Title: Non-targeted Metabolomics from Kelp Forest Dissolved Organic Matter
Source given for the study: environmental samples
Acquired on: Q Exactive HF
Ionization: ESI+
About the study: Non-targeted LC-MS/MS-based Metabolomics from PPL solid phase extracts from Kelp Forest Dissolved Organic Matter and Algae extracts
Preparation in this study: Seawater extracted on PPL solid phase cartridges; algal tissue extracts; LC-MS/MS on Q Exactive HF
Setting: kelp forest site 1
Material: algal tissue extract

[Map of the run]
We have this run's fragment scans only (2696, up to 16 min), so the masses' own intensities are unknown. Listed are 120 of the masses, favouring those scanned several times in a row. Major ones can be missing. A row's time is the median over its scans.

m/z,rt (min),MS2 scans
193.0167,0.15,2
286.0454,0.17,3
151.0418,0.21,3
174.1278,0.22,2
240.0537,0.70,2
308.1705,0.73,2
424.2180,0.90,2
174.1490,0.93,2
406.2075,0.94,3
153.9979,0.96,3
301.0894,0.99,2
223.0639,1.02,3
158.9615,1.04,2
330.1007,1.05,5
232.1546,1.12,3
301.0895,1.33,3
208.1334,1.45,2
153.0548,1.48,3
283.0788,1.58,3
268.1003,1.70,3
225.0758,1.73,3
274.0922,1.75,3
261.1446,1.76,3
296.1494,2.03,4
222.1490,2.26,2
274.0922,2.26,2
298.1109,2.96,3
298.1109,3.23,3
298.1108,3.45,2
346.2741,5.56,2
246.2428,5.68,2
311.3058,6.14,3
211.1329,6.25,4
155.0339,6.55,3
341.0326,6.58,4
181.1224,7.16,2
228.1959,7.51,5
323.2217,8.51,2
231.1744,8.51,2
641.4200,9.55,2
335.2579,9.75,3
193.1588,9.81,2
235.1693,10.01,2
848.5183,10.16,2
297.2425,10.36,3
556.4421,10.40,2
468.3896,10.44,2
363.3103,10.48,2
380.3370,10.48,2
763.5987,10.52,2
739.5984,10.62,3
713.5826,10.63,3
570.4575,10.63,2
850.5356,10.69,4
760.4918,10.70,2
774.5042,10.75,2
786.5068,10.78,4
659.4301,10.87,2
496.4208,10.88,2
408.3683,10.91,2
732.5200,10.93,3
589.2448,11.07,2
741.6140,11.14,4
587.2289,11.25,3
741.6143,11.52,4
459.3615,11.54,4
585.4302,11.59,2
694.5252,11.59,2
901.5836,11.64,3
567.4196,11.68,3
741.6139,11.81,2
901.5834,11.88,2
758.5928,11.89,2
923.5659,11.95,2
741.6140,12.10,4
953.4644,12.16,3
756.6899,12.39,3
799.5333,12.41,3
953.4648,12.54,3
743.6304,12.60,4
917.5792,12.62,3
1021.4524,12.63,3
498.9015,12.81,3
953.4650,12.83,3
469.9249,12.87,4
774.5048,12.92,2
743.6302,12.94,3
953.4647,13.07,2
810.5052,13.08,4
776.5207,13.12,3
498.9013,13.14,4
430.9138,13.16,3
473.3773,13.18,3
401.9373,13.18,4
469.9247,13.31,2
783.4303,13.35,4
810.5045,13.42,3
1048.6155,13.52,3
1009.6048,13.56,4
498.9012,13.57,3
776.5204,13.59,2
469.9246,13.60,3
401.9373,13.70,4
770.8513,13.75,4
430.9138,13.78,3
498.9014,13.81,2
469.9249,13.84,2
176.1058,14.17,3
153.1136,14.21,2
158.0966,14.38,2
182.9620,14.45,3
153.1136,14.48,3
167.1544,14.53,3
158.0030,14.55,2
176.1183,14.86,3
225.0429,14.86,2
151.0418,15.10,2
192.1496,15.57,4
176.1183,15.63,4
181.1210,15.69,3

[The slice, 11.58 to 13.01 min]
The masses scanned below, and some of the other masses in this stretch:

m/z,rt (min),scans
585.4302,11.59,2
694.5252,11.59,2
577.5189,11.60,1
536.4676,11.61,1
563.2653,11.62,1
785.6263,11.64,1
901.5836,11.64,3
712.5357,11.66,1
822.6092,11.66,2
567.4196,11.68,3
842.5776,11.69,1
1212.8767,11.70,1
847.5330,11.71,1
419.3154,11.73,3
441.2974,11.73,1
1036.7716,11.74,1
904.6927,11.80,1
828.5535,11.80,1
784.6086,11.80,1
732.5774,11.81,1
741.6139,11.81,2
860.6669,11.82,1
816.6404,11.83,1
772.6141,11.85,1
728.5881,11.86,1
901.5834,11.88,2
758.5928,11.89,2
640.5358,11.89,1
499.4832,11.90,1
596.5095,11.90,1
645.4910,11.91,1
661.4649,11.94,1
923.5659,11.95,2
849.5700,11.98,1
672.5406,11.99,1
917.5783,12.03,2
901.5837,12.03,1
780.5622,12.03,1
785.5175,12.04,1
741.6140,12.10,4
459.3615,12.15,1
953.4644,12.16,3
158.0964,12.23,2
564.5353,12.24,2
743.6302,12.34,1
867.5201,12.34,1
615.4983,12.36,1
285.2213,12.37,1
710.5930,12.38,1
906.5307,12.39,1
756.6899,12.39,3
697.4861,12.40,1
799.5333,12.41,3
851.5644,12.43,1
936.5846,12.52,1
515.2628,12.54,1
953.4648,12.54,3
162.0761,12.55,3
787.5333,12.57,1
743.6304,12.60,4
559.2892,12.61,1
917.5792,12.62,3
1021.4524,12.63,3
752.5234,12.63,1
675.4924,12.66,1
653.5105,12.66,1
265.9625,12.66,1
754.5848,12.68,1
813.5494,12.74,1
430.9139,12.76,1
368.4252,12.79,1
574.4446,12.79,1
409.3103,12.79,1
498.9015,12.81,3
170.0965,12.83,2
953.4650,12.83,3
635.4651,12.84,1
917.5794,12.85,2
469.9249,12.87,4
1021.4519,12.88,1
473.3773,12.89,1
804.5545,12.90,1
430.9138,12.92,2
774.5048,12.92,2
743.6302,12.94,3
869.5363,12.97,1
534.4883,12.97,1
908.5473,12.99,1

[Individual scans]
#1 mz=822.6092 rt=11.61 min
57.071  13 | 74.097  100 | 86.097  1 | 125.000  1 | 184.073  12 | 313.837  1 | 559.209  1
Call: Fragments with one fitting formula: 74.097 C4H12N+, 57.071 C4H9+.

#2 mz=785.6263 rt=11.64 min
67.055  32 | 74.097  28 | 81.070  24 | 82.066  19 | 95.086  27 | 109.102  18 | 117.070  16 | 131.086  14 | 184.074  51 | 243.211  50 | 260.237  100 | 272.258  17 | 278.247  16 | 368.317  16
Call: Fragments with one fitting formula: 131.086 C10H11+, 117.070 C9H9+, 109.102 C8H13+, 95.086 C7H11+, 82.066 C5H8N+, 81.070 C6H9+, 74.097 C4H12N+, 67.055 C5H7+.

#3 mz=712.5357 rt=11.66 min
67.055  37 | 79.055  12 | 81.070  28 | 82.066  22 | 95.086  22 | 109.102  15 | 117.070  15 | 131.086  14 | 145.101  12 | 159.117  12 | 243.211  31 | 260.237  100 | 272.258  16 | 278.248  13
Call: Tentatively the lipid HexCer 34:3;O3 (C40H73NO9, [M+H]+). Confidence 0.82.
Assigned peaks:
- 67.055 = C5H7+
- 79.055 = C6H7+
- 81.070 = C6H9+
- 82.066 = C5H8N+
- 95.086 = C7H11+
- 109.102 = C8H13+
- 117.070 = C9H9+
- 131.086 = C10H11+
- 145.101 = C11H13+
- 159.117 = C12H15+
- 243.211 = C18H27+
- 260.237 = C18H30N+
- 278.248 = C18H32NO+

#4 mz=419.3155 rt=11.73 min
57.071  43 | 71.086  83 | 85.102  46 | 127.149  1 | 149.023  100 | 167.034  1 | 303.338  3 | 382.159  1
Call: The ion is C26H43O4+. Confidence 1.00. Class: Benzene and substituted derivatives.
Assigned peaks:
- 57.071 = C4H9+
- 71.086 = C5H11+
- 85.102 = C6H13+
- 149.023 = C8H5O3+

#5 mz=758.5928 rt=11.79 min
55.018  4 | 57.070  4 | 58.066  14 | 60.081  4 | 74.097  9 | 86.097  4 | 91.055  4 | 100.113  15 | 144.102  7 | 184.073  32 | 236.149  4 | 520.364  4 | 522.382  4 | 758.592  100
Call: Level 3: DGTS 36:5 | C46H79NO7 | [M+H]+. Only the total of carbons and double bonds is known.
Assigned peaks:
- 55.018 = C3H3O+
- 57.070 = C4H9+
- 58.066 = C3H8N+
- 74.097 = C4H12N+
- 91.055 = C7H7+
- 100.113 = C6H14N+
- 144.102 = C7H14NO2+
- 520.364 = C30H50NO6+
- 522.382 = C30H52NO6+
- 758.592 = C46H80NO7+ precursor

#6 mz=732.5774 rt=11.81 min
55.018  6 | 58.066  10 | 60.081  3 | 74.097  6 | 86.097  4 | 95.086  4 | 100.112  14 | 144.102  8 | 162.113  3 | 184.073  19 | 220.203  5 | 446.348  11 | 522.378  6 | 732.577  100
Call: Fragments with one fitting formula: 162.113 C7H16NO3+, 144.102 C7H14NO2+, 100.112 C6H14N+, 95.086 C7H11+, 86.097 C5H12N+, 74.097 C4H12N+, 60.081 C3H10N+, 58.066 C3H8N+, 55.018 C3H3O+.

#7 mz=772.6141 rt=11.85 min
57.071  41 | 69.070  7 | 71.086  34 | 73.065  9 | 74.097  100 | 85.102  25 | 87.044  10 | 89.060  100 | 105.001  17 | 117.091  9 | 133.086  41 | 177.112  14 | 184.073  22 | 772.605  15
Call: The ion is C40H86NO12+. Confidence 0.95. Class: Organooxygen compounds.
Assigned peaks:
- 57.071 = C4H9+
- 69.070 = C5H9+
- 71.086 = C5H11+
- 73.065 = C4H9O+
- 85.102 = C6H13+
- 87.044 = C4H7O2+
- 89.060 = C4H9O2+
- 117.091 = C6H13O2+
- 133.086 = C6H13O3+
- 177.112 = C8H17O4+

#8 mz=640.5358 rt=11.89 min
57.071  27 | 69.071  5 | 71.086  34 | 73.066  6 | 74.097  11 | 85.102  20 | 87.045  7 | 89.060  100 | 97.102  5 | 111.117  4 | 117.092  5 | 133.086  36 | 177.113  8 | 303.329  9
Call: [M+NH4]+ of C34H70O9; a weak lead is CCCCCCCCCCCCCCCCCCOCCOCCOCCOCCOCCOCCOCCOCCO or something close to it. Confidence 0.62. Class: Organooxygen compounds.
Assigned peaks:
- 57.071 = C4H9+
- 69.071 = C5H9+
- 71.086 = C5H11+
- 73.066 = C4H9O+
- 85.102 = C6H13+
- 87.045 = C4H7O2+
- 97.102 = C7H13+
- 111.117 = C8H15+
- 117.092 = C6H13O2+

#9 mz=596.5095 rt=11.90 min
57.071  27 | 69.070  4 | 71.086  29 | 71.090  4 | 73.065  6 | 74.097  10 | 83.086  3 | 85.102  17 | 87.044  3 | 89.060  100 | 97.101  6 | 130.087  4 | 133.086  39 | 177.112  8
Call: C32H70NO8+; most likely C32H66O8 as [M+NH4]+. No structure assigned. Confidence 0.96. Class: Organooxygen compounds.
Candidates for C32H66O8 [M+NH4]+, with the chance of each:
- CCCCCCCCCCCCCCCCCCOCCOCCOCCOCCOCCOCCOCCO 0.51
- none of these 0.49
Assigned peaks:
- 57.071 = C4H9+
- 69.070 = C5H9+
- 71.086 = C5H11+
- 73.065 = C4H9O+
- 85.102 = C6H13+
- 97.101 = C7H13+

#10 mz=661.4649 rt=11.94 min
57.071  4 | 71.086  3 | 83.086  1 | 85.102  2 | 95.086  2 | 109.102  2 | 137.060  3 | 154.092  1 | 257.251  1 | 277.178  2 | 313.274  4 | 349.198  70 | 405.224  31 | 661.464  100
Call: Comes out with scan 8, and together they fit one molecule, C34H70O9, as [M+NH4]+ there and [M+K]+ here. From this scan alone: The ion is C37H66NaO8+.

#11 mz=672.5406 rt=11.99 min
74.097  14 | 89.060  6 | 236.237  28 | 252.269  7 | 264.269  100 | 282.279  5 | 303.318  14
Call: Lipid: HexCer 18:1;O2/14:0 (C38H73NO8, [M+H]+).
Assigned peaks:
- 74.097 = C4H12N+
- 236.237 = C16H30N+
- 252.269 = C17H34N+
- 264.269 = C18H34N+

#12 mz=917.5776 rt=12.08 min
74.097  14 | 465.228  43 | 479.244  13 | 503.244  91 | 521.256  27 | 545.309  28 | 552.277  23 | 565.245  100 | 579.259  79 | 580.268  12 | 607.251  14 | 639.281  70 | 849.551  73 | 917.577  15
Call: Best ion formula, uncertain: C56H77N4O7+. Confidence 0.54.
Candidates for C56H76N4O7 [M+H]+, with the chance of each:
- C=Cc1c(C)c2cc3nc(c4c5nc(cc6[nH]c(cc1[nH]2)c(C)c6CC)C(C)=C5C(=O)OC4(OC)C(=O)OC)C(CCC(=O)OCC=C(C)CCCC(C)CCCC(C)CCCC(C)C)C3C 0.13
- C=Cc1c2[nH]c(c1C)C=C1N=C(C(=C(O)C(=O)OC)C3=NC(=CC4=NC(=C2)C(C)=C4CC)C(C)=C3C(=O)OC)C(CCC(=O)OCC=C(C)CCCC(C)CCCC(C)CCCC(C)C)C1C 0.04
- none of these 0.83
Assigned peaks:
- 74.097 = C4H12N+
- 465.228 = C28H33O6+
- 503.244 = C31H35O6+
- 552.277 = C35H38NO5+
- 565.245 = C33H33N4O5+
- 917.577 = C56H77N4O7+ precursor

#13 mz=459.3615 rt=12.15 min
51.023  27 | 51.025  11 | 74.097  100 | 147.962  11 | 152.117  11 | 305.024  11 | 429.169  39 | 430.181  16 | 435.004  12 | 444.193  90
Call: Fragments with one fitting formula: 74.097 C4H12N+, 51.023 C4H3+.

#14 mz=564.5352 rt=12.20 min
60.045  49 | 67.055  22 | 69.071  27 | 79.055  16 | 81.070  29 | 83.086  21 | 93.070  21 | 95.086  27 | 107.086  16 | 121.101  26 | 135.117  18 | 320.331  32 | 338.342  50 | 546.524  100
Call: Tentatively the lipid Cer 36:2;O2 (C36H69NO3, [M+H]+). Confidence 0.77.
Assigned peaks:
- 60.045 = C2H6NO+
- 67.055 = C5H7+
- 69.071 = C5H9+
- 79.055 = C6H7+
- 81.070 = C6H9+
- 83.086 = C6H11+
- 93.070 = C7H9+
- 95.086 = C7H11+
- 107.086 = C8H11+
- 121.101 = C9H13+
- 135.117 = C10H15+
- 546.524 = C36H68NO2+ (loss of H2O)

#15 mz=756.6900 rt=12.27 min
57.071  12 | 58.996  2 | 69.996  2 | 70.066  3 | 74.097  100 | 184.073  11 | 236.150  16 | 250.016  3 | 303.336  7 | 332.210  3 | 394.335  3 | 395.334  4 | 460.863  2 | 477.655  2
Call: Fragments with one fitting formula: 74.097 C4H12N+, 57.071 C4H9+.

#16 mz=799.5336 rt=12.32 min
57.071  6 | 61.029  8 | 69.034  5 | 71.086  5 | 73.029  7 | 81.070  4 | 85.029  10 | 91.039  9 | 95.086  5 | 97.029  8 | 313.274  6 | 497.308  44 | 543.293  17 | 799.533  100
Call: C45H76NaO10+; most likely C45H76O10 as [M+Na]+. No structure assigned. Confidence 0.71.
Assigned peaks:
- 57.071 = C4H9+
- 61.029 = C2H5O2+
- 69.034 = C4H5O+
- 71.086 = C5H11+
- 73.029 = C3H5O2+
- 81.070 = C6H9+
- 85.029 = C4H5O2+
- 91.039 = C3H7O3+
- 95.086 = C7H11+
- 97.029 = C5H5O2+
- 543.293 = C29H44NaO8+
- 799.533 = C45H76NaO10+ precursor

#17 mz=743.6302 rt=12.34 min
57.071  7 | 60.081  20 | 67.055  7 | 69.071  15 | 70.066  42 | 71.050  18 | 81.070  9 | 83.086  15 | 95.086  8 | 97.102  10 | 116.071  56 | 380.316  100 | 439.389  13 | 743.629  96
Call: Fragments with one fitting formula: 116.071 C5H10NO2+, 97.102 C7H13+, 95.086 C7H11+, 83.086 C6H11+, 81.070 C6H9+, 71.050 C4H7O+, 70.066 C4H8N+, 69.071 C5H9+, 67.055 C5H7+, 60.081 C3H10N+, 57.071 C4H9+. Possible markers: 70.066 (proline immonium).

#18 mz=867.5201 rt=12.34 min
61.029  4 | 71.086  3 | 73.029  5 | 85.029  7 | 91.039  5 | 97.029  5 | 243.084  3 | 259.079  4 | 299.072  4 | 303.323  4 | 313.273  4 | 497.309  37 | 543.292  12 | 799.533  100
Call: Fragments with one fitting formula: 91.039 C3H7O3+, 85.029 C4H5O2+.

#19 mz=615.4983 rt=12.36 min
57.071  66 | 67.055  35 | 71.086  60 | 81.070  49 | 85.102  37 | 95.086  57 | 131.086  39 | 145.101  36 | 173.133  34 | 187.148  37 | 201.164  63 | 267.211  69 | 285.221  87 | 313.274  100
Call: The ion is C39H67O5+. Confidence 0.99.
Assigned peaks:
- 57.071 = C4H9+
- 67.055 = C5H7+
- 71.086 = C5H11+
- 81.070 = C6H9+
- 85.102 = C6H13+
- 95.086 = C7H11+
- 131.086 = C10H11+
- 145.101 = C11H13+
- 173.133 = C13H17+
- 187.148 = C14H19+
- 201.164 = C15H21+
- 267.211 = C20H27+
- 285.221 = C20H29O+

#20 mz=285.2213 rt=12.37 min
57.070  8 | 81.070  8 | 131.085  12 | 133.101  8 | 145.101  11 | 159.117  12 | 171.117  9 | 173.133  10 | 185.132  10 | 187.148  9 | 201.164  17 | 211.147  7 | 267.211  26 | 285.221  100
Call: The ion is C20H29O+. Confidence 1.00. Class: Fatty Acyls.
Assigned peaks:
- 57.070 = C4H9+
- 81.070 = C6H9+
- 131.085 = C10H11+
- 133.101 = C10H13+
- 145.101 = C11H13+
- 159.117 = C12H15+
- 171.117 = C13H15+
- 173.133 = C13H17+
- 201.164 = C15H21+ (loss of C5H8O)
- 267.211 = C20H27+ (loss of H2O)
- 285.221 = C20H29O+ precursor

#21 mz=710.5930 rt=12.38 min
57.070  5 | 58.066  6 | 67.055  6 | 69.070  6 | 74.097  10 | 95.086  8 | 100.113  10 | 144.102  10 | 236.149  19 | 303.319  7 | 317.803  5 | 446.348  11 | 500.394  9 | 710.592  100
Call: Level 3: DGTS 32:1 | C42H79NO7 | [M+H]+.
Assigned peaks:
- 57.070 = C4H9+
- 58.066 = C3H8N+
- 67.055 = C5H7+
- 69.070 = C5H9+
- 74.097 = C4H12N+
- 95.086 = C7H11+
- 100.113 = C6H14N+
- 144.102 = C7H14NO2+
- 710.592 = C42H80NO7+ precursor

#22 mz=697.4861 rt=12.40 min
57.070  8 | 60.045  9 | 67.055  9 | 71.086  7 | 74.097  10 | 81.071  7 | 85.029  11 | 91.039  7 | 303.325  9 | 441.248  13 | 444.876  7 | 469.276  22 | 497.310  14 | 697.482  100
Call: Fragments with one fitting formula: 91.039 C3H7O3+, 85.029 C4H5O2+, 74.097 C4H12N+, 71.086 C5H11+, 67.055 C5H7+, 60.045 C2H6NO+, 57.070 C4H9+.

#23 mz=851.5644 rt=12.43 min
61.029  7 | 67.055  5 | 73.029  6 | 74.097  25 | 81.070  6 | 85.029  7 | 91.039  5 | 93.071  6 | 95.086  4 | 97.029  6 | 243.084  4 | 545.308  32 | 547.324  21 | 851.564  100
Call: Fragments with one fitting formula: 97.029 C5H5O2+, 95.086 C7H11+, 93.071 C7H9+, 91.039 C3H7O3+, 85.029 C4H5O2+, 81.070 C6H9+, 74.097 C4H12N+, 73.029 C3H5O2+, 67.055 C5H7+.

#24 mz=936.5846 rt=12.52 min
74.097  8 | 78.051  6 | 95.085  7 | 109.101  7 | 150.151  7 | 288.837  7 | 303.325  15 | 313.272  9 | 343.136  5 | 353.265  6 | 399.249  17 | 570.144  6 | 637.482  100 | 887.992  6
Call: Fragments with one fitting formula: 109.101 C8H13+, 95.085 C7H11+, 74.097 C4H12N+.

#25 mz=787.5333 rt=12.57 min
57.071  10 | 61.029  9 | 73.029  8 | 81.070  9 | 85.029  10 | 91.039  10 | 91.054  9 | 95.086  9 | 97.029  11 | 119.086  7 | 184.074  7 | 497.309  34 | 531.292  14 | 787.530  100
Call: Fragments with one fitting formula: 119.086 C9H11+, 97.029 C5H5O2+, 95.086 C7H11+, 91.054 C7H7+, 91.039 C3H7O3+, 85.029 C4H5O2+, 81.070 C6H9+, 73.029 C3H5O2+, 61.029 C2H5O2+. Possible markers: 91.054 (benzyl or tropylium).

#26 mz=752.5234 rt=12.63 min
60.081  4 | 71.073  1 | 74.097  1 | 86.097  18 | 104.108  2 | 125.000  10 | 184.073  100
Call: Lipid: PC 34:5 (C42H74NO8P, [M+H]+). Sum composition; the individual chains are not resolved.
Assigned peaks:
- 60.081 = C3H10N+
- 86.097 = C5H12N+
- 125.000 = C2H6O4P+
- 184.073 = C5H15NO4P+

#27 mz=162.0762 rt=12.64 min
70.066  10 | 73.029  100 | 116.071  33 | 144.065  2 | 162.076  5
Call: The ion is C6H12NO4+. Confidence 0.99.
Assigned peaks:
- 70.066 = C4H8N+ (loss of C2H4O4)
- 73.029 = C3H5O2+ (loss of C3H7NO2)
- 116.071 = C5H10NO2+ (loss of CH2O2)
- 162.076 = C6H12NO4+ precursor

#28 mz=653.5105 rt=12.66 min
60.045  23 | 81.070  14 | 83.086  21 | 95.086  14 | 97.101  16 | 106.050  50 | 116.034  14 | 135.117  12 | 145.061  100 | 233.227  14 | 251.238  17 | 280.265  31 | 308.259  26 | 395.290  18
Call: [M+H]+ of C37H68N2O7; a weak lead is CCCCCC=CCCCCCCCC(=O)OC(CCCCCCCC)CCCCCCCC(=O)NCC(=O)NC(CO)C(=O)O or something close to it. Confidence 0.53. Class: Carboxylic acids and derivatives.
Assigned peaks:
- 60.045 = C2H6NO+
- 81.070 = C6H9+
- 83.086 = C6H11+
- 95.086 = C7H11+
- 97.101 = C7H13+
- 106.050 = C3H8NO3+
- 116.034 = C4H6NO3+
- 135.117 = C10H15+
- 145.061 = C5H9N2O3+
- 233.227 = C17H29+
- 251.238 = C17H31O+
- 280.265 = C18H34NO+
- 308.259 = C19H34NO2+

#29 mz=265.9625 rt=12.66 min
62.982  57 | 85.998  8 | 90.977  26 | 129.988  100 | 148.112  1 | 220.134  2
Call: Reads as inorganic or metal-containing ion. Confidence 0.80.

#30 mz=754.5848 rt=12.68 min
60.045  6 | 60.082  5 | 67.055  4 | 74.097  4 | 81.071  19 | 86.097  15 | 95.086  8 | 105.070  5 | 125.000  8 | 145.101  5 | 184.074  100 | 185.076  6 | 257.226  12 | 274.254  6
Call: Fragments with one fitting formula: 95.086 C7H11+, 86.097 C5H12N+, 81.071 C6H9+, 60.045 C2H6NO+.

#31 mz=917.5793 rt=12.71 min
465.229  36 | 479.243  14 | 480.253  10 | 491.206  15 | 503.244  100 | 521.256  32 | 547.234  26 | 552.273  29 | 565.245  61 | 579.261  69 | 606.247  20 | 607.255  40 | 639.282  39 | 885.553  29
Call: Best ion formula, uncertain: C56H77N4O7+. Confidence 0.54.
Candidates for C56H76N4O7 [M+H]+, with the chance of each:
- C=Cc1c(C)c2cc3nc(c4c5nc(cc6[nH]c(cc1[nH]2)c(C)c6CC)C(C)=C5C(=O)OC4(OC)C(=O)OC)C(CCC(=O)OCC=C(C)CCCC(C)CCCC(C)CCCC(C)C)C3C 0.21
- C=Cc1c2[nH]c(c1C)C=C1N=C(C(=C(O)C(=O)OC)C3=NC(=CC4=NC(=C2)C(C)=C4CC)C(C)=C3C(=O)OC)C(CCC(=O)OCC=C(C)CCCC(C)CCCC(C)CCCC(C)C)C1C 0.04
- none of these 0.75
Assigned peaks:
- 547.234 = C30H33N3O7+•
- 552.273 = C30H38N3O7+
- 565.245 = C33H33N4O5+
- 579.261 = C34H35N4O5+
- 606.247 = C35H34N4O6+•
- 607.255 = C35H35N4O6+
- 639.282 = C36H39N4O7+
- 885.553 = C55H73N4O6+ (loss of CH4O)

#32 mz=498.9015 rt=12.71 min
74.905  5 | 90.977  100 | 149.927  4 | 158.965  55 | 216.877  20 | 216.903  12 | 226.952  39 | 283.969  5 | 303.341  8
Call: Reads as salt cluster ion. Confidence 0.96.

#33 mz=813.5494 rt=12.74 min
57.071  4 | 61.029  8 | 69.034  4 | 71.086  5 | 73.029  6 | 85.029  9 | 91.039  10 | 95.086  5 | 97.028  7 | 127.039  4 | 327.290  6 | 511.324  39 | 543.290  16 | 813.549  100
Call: Fragments with one fitting formula: 127.039 C6H7O3+, 97.028 C5H5O2+, 95.086 C7H11+, 91.039 C3H7O3+, 85.029 C4H5O2+, 73.029 C3H5O2+, 71.086 C5H11+, 69.034 C4H5O+, 61.029 C2H5O2+, 57.071 C4H9+.

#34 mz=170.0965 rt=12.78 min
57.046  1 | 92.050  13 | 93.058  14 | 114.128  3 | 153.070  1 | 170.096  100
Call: The ion is C12H12N+. Confidence 1.00. Class: Benzene and substituted derivatives.
Assigned peaks:
- 92.050 = C6H6N+ (loss of C6H6)
- 93.058 = C6H7N+•
- 153.070 = C12H9+ (loss of NH3)
- 170.096 = C12H12N+ precursor

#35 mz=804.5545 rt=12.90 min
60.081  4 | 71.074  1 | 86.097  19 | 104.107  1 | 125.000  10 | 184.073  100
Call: Lipid: PC 38:7 (C46H78NO8P, [M+H]+). Sum composition; the individual chains are not resolved.
Assigned peaks:
- 60.081 = C3H10N+
- 86.097 = C5H12N+
- 125.000 = C2H6O4P+
- 184.073 = C5H15NO4P+

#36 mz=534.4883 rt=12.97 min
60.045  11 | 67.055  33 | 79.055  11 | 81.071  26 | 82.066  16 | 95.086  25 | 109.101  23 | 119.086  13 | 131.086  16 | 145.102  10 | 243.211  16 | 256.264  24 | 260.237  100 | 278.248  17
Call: Tentatively the lipid Cer 34:3;O2 (C34H63NO3, [M+H]+). Confidence 0.61.
Assigned peaks:
- 60.045 = C2H6NO+
- 67.055 = C5H7+
- 79.055 = C6H7+
- 81.071 = C6H9+
- 82.066 = C5H8N+
- 95.086 = C7H11+
- 109.101 = C8H13+
- 119.086 = C9H11+
- 131.086 = C10H11+
- 145.102 = C11H13+
- 256.264 = C16H34NO+
- 260.237 = C18H30N+
- 278.248 = C18H32NO+

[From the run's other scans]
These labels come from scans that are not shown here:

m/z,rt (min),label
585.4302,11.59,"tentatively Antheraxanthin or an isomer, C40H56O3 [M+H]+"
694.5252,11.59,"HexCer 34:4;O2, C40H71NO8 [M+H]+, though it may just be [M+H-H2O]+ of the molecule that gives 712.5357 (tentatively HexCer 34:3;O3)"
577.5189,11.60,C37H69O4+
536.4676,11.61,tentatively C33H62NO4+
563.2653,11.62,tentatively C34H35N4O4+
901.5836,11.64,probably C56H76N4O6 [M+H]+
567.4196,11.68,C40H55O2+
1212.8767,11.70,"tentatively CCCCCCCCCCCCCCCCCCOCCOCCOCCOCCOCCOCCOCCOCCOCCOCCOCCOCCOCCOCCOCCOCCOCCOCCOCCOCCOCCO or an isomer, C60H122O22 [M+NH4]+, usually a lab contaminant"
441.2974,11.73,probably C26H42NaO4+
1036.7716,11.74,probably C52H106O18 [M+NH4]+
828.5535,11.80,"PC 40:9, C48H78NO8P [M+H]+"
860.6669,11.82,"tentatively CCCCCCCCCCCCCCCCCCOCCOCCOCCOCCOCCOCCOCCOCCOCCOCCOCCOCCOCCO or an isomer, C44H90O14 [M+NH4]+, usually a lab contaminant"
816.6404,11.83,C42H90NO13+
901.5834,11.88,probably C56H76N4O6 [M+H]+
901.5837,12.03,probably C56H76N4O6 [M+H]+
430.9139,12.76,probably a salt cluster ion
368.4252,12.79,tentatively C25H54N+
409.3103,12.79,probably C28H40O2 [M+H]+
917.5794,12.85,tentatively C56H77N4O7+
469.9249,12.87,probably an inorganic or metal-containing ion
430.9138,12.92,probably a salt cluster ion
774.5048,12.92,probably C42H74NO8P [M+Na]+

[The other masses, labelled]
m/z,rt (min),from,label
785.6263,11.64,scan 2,unknown
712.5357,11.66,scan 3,"tentatively HexCer 34:3;O3, C40H73NO9 [M+H]+"
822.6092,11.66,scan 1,unknown
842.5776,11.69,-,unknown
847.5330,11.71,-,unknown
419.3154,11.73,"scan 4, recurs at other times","C26H43O4+ (perhaps background, or a peak's tail)"
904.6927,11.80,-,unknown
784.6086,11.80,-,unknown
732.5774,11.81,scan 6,unknown
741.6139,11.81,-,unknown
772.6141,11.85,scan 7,C40H86NO12+
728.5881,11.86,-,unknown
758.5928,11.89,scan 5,"DGTS 36:5, C46H79NO7 [M+H]+"
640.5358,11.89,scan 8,"tentatively CCCCCCCCCCCCCCCCCCOCCOCCOCCOCCOCCOCCOCCOCCO or an isomer, C34H70O9 [M+NH4]+, usually a lab contaminant"
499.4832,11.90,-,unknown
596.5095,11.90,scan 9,probably C32H66O8 [M+NH4]+
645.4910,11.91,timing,"probably [M+Na]+ of the molecule that gives 640.5358 (tentatively CCCCCCCCCCCCCCCCCCOCCOCCOCCOCCOCCOCCOCCOCCO or an isomer), usually a lab contaminant"
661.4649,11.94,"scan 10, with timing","probably C37H66NaO8+, though it may just be [M+K]+ of the molecule that gives 640.5358 (tentatively CCCCCCCCCCCCCCCCCCOCCOCCOCCOCCOCCOCCOCCOCCO or an isomer), usually a lab contaminant"
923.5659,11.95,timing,probably [M+Na]+ of the molecule that gives 901.5834 (C56H76N4O6)
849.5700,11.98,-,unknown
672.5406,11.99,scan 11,"HexCer 18:1;O2/14:0, C38H73NO8 [M+H]+"
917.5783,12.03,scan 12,tentatively C56H77N4O7+
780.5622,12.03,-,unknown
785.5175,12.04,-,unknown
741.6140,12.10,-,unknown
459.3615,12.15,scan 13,unknown
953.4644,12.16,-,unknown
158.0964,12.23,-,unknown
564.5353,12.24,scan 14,"tentatively Cer 36:2;O2, C36H69NO3 [M+H]+"
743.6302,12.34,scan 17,unknown
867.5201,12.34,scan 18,unknown
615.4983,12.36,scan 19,C39H67O5+
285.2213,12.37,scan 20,C20H29O+
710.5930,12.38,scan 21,"DGTS 32:1, C42H79NO7 [M+H]+"
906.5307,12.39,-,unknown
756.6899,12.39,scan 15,unknown
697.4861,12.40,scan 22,unknown
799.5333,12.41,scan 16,probably C45H76O10 [M+Na]+
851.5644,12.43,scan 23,unknown
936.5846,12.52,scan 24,unknown
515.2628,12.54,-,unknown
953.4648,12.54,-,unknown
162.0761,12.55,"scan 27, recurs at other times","C6H12NO4+ (perhaps background, or a peak's tail)"
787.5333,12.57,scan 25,unknown
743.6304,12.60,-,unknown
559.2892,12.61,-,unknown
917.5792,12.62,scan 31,tentatively C56H77N4O7+
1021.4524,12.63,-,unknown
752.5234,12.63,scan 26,"PC 34:5, C42H74NO8P [M+H]+"
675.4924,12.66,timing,probably [M+Na]+ of the molecule that gives 653.5105 (C37H68N2O7)
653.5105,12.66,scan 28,"tentatively CCCCCC=CCCCCCCCC(=O)OC(CCCCCCCC)CCCCCCCC(=O)NCC(=O)NC(CO)C(=O)O or an isomer, C37H68N2O7 [M+H]+"
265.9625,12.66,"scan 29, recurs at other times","probably an inorganic or metal-containing ion (perhaps background, or a peak's tail)"
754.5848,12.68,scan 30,unknown
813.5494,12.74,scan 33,unknown
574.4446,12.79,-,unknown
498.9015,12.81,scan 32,probably a salt cluster ion
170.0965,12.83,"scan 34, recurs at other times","C12H12N+ (perhaps background, or a peak's tail)"
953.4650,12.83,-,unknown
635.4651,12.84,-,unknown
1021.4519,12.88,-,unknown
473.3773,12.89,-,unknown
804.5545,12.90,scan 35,"PC 38:7, C46H78NO8P [M+H]+"
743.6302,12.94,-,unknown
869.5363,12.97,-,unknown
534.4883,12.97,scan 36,"tentatively Cer 34:3;O2, C34H63NO3 [M+H]+"
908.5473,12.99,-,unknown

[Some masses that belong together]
- At 11.88 min, 2 masses probably come from one molecule, C56H76N4O6: 901.5834 [M+H]+ and 923.5659 [M+Na]+.
- At 11.89 min, 2 masses probably come from one molecule, tentatively CCCCCCCCCCCCCCCCCCOCCOCCOCCOCCOCCOCCOCCOCCO or an isomer (C34H70O9), usually a lab contaminant: 640.5358 [M+NH4]+ and 645.4910 [M+Na]+.
- At 12.66 min, 2 masses probably come from one molecule, tentatively CCCCCC=CCCCCCCCC(=O)OC(CCCCCCCC)CCCCCCCC(=O)NCC(=O)NC(CO)C(=O)O or an isomer (C37H68N2O7): 653.5105 [M+H]+ and 675.4924 [M+Na]+.